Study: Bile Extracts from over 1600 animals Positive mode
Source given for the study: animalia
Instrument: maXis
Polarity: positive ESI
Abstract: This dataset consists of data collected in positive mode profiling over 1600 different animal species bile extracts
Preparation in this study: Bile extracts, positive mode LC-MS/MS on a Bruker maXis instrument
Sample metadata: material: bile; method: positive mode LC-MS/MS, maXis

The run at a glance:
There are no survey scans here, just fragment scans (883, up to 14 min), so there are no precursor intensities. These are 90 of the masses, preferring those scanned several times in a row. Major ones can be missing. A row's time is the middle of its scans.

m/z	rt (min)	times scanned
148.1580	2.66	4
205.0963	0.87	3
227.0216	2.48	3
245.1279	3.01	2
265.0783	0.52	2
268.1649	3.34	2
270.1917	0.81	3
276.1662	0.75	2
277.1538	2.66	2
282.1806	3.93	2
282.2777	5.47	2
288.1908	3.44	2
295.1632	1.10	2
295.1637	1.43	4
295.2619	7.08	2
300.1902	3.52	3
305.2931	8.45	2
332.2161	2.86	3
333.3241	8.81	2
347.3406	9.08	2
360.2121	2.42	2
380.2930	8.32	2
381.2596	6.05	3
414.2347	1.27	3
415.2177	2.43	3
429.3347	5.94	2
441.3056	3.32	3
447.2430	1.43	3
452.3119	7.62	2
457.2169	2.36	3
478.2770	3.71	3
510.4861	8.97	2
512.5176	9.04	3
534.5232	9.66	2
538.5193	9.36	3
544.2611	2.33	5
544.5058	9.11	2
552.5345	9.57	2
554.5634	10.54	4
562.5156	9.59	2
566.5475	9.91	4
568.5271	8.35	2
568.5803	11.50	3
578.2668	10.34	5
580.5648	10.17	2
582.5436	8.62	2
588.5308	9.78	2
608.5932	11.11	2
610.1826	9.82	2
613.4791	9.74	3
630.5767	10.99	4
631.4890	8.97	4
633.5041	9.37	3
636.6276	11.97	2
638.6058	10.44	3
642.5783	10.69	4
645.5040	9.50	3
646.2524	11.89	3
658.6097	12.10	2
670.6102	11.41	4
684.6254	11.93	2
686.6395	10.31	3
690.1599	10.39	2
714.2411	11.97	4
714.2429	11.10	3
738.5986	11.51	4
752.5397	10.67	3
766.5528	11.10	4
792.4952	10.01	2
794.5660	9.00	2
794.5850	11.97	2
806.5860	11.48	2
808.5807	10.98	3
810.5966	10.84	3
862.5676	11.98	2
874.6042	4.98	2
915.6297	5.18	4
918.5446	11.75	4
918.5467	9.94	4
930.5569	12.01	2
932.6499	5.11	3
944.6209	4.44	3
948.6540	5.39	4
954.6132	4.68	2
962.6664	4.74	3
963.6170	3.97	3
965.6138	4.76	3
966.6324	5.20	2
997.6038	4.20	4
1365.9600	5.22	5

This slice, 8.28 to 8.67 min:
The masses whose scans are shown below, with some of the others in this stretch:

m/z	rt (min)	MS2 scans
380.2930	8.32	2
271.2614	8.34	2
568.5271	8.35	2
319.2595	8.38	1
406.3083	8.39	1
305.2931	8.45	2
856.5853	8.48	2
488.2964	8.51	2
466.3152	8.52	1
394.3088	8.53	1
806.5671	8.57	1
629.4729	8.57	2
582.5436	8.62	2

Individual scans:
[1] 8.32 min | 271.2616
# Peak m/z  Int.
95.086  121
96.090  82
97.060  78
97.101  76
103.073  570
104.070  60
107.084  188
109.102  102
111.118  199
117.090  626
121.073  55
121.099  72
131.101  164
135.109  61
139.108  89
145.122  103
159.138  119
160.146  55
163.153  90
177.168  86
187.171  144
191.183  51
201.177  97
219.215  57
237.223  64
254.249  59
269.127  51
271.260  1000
Likely formula C17H34O2 ([M+H]+, ion C17H35O2+). Confidence 0.94. Class: Fatty Acyls.
Fragment ions: 271.260 C17H35O2+ (precursor) | 159.138 C9H19O2+ (loss of C8H16) | 145.122 C8H17O2+ (loss of C9H18) | 121.099 C9H13+ | 117.090 C6H13O2+ (loss of C11H22) | 109.102 C8H13+ | 107.084 C8H11+ | 103.073 C5H11O2+ (loss of C12H24) | 97.101 C7H13+ (loss of C10H22O2) | 95.086 C7H11+

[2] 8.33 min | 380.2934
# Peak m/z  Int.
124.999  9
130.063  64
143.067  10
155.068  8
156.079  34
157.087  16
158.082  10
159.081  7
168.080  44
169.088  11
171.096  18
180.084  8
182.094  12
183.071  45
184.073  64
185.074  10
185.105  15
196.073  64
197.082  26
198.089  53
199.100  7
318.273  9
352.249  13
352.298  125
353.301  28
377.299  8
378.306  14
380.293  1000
Mass differences fit CO to 352.298. Ranked ion formulas (unconfirmed): C19H43NO4P+ 0.10. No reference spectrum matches.

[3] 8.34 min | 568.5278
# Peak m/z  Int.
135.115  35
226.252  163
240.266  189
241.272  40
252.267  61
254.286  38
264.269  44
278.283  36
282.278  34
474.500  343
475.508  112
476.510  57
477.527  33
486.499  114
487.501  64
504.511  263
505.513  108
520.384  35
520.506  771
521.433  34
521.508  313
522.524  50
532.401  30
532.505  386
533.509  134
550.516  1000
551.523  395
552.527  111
Likely formula C35H69NO4 ([M+H]+, ion C35H70NO4+). Confidence 0.85.
Fragment ions: 550.516 C35H68NO3+ (loss of H2O) | 532.505 C35H66NO2+ (loss of 2 H2O) | 522.524 C34H68NO2+ (loss of CH2O2) | 520.506 C34H66NO2+ (loss of CH4O2) | 504.511 C34H66NO+ (loss of CH2O2 + H2O) | 486.499 C34H64N+ | 474.500 C33H64N+ (loss of C2H6O4) | 264.269 C18H34N+ | 252.267 C17H34N+ | 240.266 C16H34N+ | 226.252 C15H32N+

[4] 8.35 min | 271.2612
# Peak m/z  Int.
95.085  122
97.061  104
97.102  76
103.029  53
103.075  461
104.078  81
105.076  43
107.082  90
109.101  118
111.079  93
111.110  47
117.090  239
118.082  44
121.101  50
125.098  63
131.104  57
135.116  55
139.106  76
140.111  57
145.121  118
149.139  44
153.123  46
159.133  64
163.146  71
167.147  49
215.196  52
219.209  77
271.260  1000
Tentatively Methyl hexadecanoate, CCCCCCCCCCCCCCCC(=O)OC or a related isomer (C17H34O2, [M+H]+). Confidence 0.70. Class: Fatty Acyls.
Fragment ions: 271.260 C17H35O2+ (precursor) | 219.209 C16H27+ | 145.121 C8H17O2+ (loss of C9H18) | 135.116 C10H15+ | 131.104 C7H15O2+ (loss of C10H20) | 121.101 C9H13+ | 117.090 C6H13O2+ (loss of C11H22) | 111.079 C7H11O+ | 109.101 C8H13+ | 103.075 C5H11O2+ (loss of C12H24) | 97.102 C7H13+ (loss of C10H22O2) | 95.085 C7H11+
Chance of each structure for C17H34O2 [M+H]+: 0.28 Methyl hexadecanoate, CCCCCCCCCCCCCCCC(=O)OC | 0.72 not listed

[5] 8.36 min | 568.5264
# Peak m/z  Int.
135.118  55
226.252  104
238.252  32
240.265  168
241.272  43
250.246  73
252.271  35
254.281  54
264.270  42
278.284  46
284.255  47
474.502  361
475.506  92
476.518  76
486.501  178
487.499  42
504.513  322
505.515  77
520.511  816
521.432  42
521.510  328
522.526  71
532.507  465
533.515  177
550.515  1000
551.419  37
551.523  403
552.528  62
Likely formula C35H69NO4 ([M+H]+, ion C35H70NO4+). Confidence 0.97.
Fragment ions: 550.515 C35H68NO3+ (loss of H2O) | 532.507 C35H66NO2+ (loss of 2 H2O) | 522.526 C34H68NO2+ (loss of CH2O2) | 504.513 C34H66NO+ (loss of CH2O2 + H2O) | 486.501 C34H64N+ | 476.518 C33H66N+ (loss of C2H4O4) | 474.502 C33H64N+ (loss of C2H6O4) | 284.255 C17H34NO2+ | 278.284 C19H36N+ | 254.281 C17H36N+ | 240.265 C16H34N+ | 226.252 C15H32N+

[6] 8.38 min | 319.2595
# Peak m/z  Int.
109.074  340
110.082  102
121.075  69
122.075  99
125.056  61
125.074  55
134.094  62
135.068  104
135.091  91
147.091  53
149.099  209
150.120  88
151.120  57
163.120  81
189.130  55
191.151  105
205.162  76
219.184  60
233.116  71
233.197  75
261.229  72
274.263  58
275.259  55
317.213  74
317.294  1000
Ion formula C19H36NaO2+; adduct and structure open. Another ion of the same compound would help confirm this. Much of the strong signal is not assigned to this ion.

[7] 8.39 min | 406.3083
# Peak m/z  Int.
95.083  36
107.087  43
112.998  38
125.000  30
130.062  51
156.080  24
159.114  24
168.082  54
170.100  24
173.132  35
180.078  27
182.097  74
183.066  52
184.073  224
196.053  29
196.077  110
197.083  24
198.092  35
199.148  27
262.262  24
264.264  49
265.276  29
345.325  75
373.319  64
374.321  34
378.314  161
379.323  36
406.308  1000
Mass differences fit CO to 378.314. By mass alone: 173.132 C13H17+, 156.080 C11H10N+. Formula: undetermined. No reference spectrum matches.

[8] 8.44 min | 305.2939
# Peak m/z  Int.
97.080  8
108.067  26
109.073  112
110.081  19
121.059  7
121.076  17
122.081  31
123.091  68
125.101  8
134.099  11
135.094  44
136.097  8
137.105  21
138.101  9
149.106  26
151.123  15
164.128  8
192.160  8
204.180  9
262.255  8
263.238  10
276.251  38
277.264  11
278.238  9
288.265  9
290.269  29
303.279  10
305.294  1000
Best ion formula, uncertain: C20H37N2+. A better scan would help confirm this.

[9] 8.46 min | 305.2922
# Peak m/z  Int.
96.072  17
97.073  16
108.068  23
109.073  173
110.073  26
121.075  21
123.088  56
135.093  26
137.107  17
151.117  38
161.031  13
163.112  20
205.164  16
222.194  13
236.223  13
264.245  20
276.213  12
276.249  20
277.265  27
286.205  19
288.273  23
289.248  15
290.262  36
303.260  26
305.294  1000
Best ion formula, uncertain: C20H37N2+. A better scan would help confirm this.

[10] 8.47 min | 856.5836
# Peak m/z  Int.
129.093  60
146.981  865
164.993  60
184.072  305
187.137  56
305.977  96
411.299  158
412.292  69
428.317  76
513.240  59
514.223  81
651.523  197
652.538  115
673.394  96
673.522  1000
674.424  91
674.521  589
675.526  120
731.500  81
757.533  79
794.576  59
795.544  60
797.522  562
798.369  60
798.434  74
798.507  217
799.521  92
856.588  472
Tentatively the lipid PC 40:6 (C48H84NO8P, [M+Na]+). A better scan would help confirm this. Confidence 0.52.
Fragment ions: 799.521 C45H77NaO8P+ (loss of C3H7N) | 798.507 C44H74NNaO8P+ (loss of C4H10) | 794.576 C47H82NNaO5P+ (loss of CH2O3) | 146.981 C2H5NaO4P+

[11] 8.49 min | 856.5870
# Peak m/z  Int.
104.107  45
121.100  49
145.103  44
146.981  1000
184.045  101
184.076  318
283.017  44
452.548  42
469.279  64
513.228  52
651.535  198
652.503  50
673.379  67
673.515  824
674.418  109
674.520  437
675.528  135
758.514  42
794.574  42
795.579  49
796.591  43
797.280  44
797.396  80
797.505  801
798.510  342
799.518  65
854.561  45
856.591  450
Likely formula C48H84NO8P ([M+Na]+, ion C48H84NNaO8P+). Confidence 0.78. Class: Glycerophospholipids. A better scan would help confirm this.
Fragment ions: 799.518 C45H77NaO8P+ (loss of C3H7N) | 797.505 C45H75NaO8P+ (loss of C3H9N) | 794.574 C47H82NNaO5P+ (loss of CH2O3) | 674.418 C38H61NO7P+ | 673.379 C36H59NaO8P+ (loss of C12H25N) | 184.076 C12H10NO+ | 146.981 C2H5NaO4P+ | 121.100 C9H13+ | 104.107 C5H14NO+

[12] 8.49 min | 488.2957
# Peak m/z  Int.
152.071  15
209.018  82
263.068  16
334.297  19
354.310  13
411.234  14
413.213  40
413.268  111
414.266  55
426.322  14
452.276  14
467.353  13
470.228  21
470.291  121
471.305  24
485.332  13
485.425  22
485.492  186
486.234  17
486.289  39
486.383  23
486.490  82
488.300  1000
Best ion formula, uncertain: C26H43NNaO6+.

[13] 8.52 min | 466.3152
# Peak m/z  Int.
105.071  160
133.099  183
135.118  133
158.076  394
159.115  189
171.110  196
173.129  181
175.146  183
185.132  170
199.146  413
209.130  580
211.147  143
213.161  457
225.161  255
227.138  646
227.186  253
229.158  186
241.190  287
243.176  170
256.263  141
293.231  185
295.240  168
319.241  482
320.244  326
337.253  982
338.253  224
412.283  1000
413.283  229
[M+H]+ of C26H43NO6, probably glycocholic acid, CC(CCC(=O)NCC(=O)O)C1CCC2C3C(O)CC4CC(O)CCC4(C)C3CC(O)C12C. Confidence 0.86. Class: Steroids and steroid derivatives.
Fragment ions: 412.283 C26H38NO3+ (loss of 3 H2O) | 338.253 C16H36NO6+ (loss of C10H8) | 337.253 C24H33O+ | 320.244 C16H34NO5+ (loss of C10H10O) | 319.241 C24H31+ | 293.231 C15H33O5+ (loss of C11H11NO) | 256.263 C16H34NO+ | 229.158 C16H21O+ | 225.161 C17H21+ | 213.161 C16H21+ | 211.147 C16H19+ | 209.130 C16H17+ | 199.146 C15H19+ | 185.132 C14H17+ | 175.146 C13H19+ | 159.115 C12H15+ | 133.099 C10H13+
Chance of each structure for C26H43NO6 [M+H]+: 0.86 glycocholic acid, CC(CCC(=O)NCC(=O)O)C1CCC2C3C(O)CC4CC(O)CCC4(C)C3CC(O)C12C | 0.14 not listed

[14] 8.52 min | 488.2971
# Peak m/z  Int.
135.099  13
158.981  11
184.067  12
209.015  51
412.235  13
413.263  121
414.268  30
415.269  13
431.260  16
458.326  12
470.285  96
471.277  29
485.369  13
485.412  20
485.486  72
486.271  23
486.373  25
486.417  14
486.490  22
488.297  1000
Tentatively glycocholic acid, CC(CCC(=O)NCC(=O)O)C1CCC2C3C(O)CC4CC(O)CCC4(C)C3CC(O)C12C or a related isomer (C26H43NO6, [M+Na]+).

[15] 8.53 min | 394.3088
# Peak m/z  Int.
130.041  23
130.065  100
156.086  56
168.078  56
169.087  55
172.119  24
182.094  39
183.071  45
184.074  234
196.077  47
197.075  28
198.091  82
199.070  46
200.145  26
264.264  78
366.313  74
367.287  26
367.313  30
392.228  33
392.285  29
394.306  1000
Mass differences fit CO to 366.313. By mass alone: 130.065 C9H8N+. Possible markers: 130.065 (indole methylene). Formula: undetermined. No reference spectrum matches.

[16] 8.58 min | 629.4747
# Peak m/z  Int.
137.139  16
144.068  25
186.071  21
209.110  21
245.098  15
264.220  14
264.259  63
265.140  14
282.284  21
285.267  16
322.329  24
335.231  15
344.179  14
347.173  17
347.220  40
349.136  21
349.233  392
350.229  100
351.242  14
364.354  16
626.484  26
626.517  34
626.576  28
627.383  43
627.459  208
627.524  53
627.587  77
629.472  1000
Best ion formula, uncertain: C37H66NaO6+. Another ion of the same compound would help confirm this.

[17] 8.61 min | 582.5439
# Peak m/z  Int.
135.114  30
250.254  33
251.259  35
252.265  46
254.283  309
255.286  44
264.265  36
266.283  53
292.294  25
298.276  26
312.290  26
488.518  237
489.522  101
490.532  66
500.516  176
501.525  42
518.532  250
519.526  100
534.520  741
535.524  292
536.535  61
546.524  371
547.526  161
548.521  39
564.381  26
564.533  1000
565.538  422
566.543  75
Likely formula C36H71NO4 ([M+H]+, ion C36H72NO4+). A better scan would help confirm this. Confidence 0.92.
Fragment ions: 564.533 C36H70NO3+ (loss of H2O) | 546.524 C36H68NO2+ (loss of 2 H2O) | 536.535 C35H70NO2+ (loss of CH2O2) | 534.520 C35H68NO2+ (loss of CH4O2) | 500.516 C35H66N+ | 490.532 C34H68N+ (loss of C2H4O4) | 488.518 C34H66N+ (loss of C2H6O4) | 266.283 C18H36N+ | 254.283 C17H36N+ | 252.265 C17H34N+

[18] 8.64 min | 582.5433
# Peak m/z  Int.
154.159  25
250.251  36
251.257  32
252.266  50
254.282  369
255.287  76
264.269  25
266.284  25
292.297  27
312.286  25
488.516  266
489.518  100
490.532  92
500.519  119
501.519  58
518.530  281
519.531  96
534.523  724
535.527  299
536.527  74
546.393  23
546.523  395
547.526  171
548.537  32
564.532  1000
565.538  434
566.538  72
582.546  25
Likely formula C36H71NO4 ([M+H]+, ion C36H72NO4+). Confidence 0.99.
Fragment ions: 582.546 C36H72NO4+ (precursor) | 564.532 C36H70NO3+ (loss of H2O) | 546.523 C36H68NO2+ (loss of 2 H2O) | 534.523 C35H68NO2+ (loss of CH4O2) | 518.530 C35H68NO+ (loss of CH2O2 + H2O) | 500.519 C35H66N+ | 490.532 C34H68N+ (loss of C2H4O4) | 488.516 C34H66N+ (loss of C2H6O4) | 254.282 C17H36N+ | 252.266 C17H34N+
Chance of each structure for C36H71NO4 [M+H]+: 0.13 CCCCCCCCCCCCCC=CC(O)C(CO)NC(CCCCCCCCCCCCCCCC)C(=O)O (in silico) | 0.87 not listed

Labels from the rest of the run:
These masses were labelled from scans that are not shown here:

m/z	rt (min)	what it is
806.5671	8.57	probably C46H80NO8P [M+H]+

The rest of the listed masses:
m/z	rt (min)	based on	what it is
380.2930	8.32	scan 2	no label
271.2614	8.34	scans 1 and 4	tentatively Methyl hexadecanoate or an isomer, C17H34O2 [M+H]+
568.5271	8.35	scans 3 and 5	probably C35H69NO4 [M+H]+
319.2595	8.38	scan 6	probably C19H36NaO2+ (the spectrum may be mixed)
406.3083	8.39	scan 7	no label
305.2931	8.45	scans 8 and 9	tentatively C20H37N2+
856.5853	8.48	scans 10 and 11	tentatively PC 40:6, C48H84NO8P [M+Na]+
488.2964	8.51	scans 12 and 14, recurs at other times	tentatively glycocholic acid or an isomer, C26H43NO6 [M+Na]+ (perhaps background, or a peak's tail)
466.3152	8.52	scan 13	likely glycocholic acid, C26H43NO6 [M+H]+
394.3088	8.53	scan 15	no label
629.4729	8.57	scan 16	tentatively C37H66NaO6+
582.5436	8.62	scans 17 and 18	probably C36H71NO4 [M+H]+